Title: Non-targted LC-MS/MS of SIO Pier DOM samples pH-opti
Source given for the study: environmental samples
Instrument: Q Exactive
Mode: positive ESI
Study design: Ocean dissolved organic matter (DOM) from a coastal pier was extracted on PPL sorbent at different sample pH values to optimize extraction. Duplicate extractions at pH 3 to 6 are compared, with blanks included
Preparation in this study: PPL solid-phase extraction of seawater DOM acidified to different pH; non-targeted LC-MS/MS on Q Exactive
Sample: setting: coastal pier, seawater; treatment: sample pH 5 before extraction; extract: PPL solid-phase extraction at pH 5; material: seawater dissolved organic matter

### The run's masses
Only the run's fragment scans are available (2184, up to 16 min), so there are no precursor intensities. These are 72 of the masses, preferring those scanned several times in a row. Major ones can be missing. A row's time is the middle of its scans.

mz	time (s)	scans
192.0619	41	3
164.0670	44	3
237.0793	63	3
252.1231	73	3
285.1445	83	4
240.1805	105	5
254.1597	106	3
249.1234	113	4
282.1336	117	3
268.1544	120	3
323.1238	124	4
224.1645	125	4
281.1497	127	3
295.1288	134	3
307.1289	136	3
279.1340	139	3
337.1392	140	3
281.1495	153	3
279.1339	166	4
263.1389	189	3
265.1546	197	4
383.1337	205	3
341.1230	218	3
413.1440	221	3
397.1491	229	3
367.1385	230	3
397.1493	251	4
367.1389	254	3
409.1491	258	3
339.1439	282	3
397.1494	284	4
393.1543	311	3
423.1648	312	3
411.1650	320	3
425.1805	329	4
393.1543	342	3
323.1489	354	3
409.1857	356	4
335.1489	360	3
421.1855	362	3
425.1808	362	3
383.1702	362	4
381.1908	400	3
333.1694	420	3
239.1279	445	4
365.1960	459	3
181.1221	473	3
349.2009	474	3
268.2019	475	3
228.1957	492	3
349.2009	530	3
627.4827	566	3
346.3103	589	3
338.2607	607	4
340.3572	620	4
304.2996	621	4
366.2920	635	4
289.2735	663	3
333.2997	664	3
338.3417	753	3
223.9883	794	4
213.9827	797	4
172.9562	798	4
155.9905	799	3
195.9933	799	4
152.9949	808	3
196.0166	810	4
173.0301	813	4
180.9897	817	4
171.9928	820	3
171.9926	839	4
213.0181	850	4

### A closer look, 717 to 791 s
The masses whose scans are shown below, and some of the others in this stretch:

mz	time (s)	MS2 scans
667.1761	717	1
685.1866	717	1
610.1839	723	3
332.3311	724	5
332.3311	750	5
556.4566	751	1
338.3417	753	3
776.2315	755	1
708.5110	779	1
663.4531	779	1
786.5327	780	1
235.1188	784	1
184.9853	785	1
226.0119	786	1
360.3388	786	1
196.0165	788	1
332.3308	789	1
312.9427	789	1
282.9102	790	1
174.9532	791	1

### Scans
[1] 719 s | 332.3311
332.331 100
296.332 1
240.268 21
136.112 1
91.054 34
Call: Ion formula C23H42N+; adduct and structure open. (p = 1.00). Class: Benzene and substituted derivatives.
Fragment ions:
  91.054: C7H7+
  240.268: C16H34N+ loss of C7H8
  332.331: C23H42N+ (precursor)

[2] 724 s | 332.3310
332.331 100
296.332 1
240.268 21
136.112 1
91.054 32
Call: Ion formula C23H42N+; adduct and structure open. (p = 1.00). Class: Benzene and substituted derivatives.
Fragment ions:
  91.054: C7H7+
  240.268: C16H34N+ loss of C7H8
  332.331: C23H42N+ (precursor)

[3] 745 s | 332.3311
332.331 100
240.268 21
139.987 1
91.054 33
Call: Ion formula C23H42N+; adduct and structure open. (p = 1.00). Class: Benzene and substituted derivatives.
Fragment ions:
  91.054: C7H7+
  240.268: C16H34N+ loss of C7H8
  332.331: C23H42N+ (precursor)

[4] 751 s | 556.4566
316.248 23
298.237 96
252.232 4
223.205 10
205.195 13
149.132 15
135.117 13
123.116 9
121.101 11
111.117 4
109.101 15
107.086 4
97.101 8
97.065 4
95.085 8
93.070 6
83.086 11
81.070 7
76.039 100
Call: Ion formula C32H62NO6+; adduct and structure open. (p = 1.00). Class: Carboxylic acids and derivatives.
Fragment ions:
  76.039: C2H6NO2+
  81.070: C6H9+
  83.086: C6H11+
  93.070: C7H9+
  95.085: C7H11+
  97.101: C7H13+
  107.086: C8H11+
  109.101: C8H13+
  111.117: C8H15+
  121.101: C9H13+
  123.116: C9H15+
  135.117: C10H15+
  149.132: C11H17+
  205.195: C15H25+
  223.205: C15H27O+
  252.232: C16H30NO+
  298.237: C17H32NO3+
  316.248: C17H34NO4+

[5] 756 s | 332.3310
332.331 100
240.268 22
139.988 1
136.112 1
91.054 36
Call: Ion formula C23H42N+; adduct and structure open. (p = 1.00). Class: Benzene and substituted derivatives.
Fragment ions:
  91.054: C7H7+
  240.268: C16H34N+ loss of C7H8
  332.331: C23H42N+ (precursor)

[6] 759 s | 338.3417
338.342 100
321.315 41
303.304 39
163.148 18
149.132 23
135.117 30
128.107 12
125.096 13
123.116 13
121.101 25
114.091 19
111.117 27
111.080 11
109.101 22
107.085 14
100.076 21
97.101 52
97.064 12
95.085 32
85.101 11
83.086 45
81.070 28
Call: C22H44NO+; most likely C22H43NO as [M+H]+. No structure assigned. (p = 0.96). Class: Fatty Acyls.
Fragment ions:
  81.070: C6H9+
  83.086: C6H11+
  85.101: C6H13+
  95.085: C7H11+
  97.064: C6H9O+
  97.101: C7H13+
  100.076: C5H10NO+
  107.085: C8H11+
  109.101: C8H13+
  111.080: C7H11O+
  111.117: C8H15+
  114.091: C6H12NO+
  121.101: C9H13+
  123.116: C9H15+
  125.096: C8H13O+
  128.107: C7H14NO+
  135.117: C10H15+
  149.132: C11H17+
  163.148: C12H19+
  303.304: C22H39+ loss of H2O + NH3
  321.315: C22H41O+ loss of NH3
  338.342: C22H44NO+ (precursor)

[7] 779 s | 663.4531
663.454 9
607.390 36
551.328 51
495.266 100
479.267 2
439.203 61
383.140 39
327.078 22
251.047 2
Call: [M+H]+ of Tris(2,4-di-tert-butylphenyl)phosphate (C42H63O4P); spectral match. CC(C)(C)c1ccc(OP(=O)(Oc2ccc(C(C)(C)C)cc2C(C)(C)C)Oc2ccc(C(C)(C)C)cc2C(C)(C)C)c(C(C)(C)C)c1. (Organic acids and derivatives / Organic phosphoric acids and derivatives).
Fragment ions:
  383.140: C22H24O4P+
  439.203: C26H32O4P+
  495.266: C30H40O4P+ loss of C12H24
  551.328: C34H48O4P+ loss of C8H16
  607.390: C38H56O4P+ loss of C4H8
  663.454: C42H64O4P+ (precursor)

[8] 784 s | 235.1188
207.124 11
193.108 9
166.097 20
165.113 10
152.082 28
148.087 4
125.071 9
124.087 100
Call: Best ion formula, uncertain: C11H15N4O2+. (p = 0.51).
Fragment ions:
  124.087: C6H10N3+ loss of C5H5NO2
  125.071: C6H9N2O+ loss of C5H6N2O
  152.082: C7H10N3O+ loss of C4H5NO
  165.113: C8H13N4+ loss of C3H2O2
  166.097: C8H12N3O+ loss of C3H3NO
  193.108: C9H13N4O+ loss of C2H2O
  207.124: C10H15N4O+ loss of CO

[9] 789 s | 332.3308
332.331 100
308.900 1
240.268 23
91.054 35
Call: Benzyl-dimethyl-tetradecylammonium, CCCCCCCCCCCCCC[N+](C)(C)Cc1ccccc1 or a close isomer (C23H42N, [M]+). (p = 0.94). Class: Benzene and substituted derivatives.
Fragment ions:
  91.054: C7H7+
  240.268: C16H34N+ loss of C7H8
  332.331: C23H42N+ (precursor)

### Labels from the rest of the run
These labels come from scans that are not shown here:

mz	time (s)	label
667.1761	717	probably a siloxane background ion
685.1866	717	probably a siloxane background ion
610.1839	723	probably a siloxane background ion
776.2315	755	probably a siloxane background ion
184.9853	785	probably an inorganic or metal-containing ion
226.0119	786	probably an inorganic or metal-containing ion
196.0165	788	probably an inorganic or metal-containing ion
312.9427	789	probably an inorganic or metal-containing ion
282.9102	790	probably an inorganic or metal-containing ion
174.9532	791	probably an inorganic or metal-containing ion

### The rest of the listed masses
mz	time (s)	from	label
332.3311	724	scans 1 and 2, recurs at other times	C23H42N+ (perhaps background, or a peak's tail)
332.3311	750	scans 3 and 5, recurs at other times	C23H42N+ (perhaps background, or a peak's tail)
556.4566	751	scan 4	C32H62NO6+
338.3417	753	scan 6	probably C22H43NO [M+H]+
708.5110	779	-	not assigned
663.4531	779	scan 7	putatively Tris(2,4-di-tert-butylphenyl)phosphate, C42H63O4P [M+H]+, usually a lab contaminant
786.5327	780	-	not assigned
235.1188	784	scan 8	tentatively C11H15N4O2+
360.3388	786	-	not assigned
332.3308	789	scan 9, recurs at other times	Benzyl-dimethyl-tetradecylammonium or an isomer, C23H42N [M]+, usually a lab contaminant (perhaps background, or a peak's tail)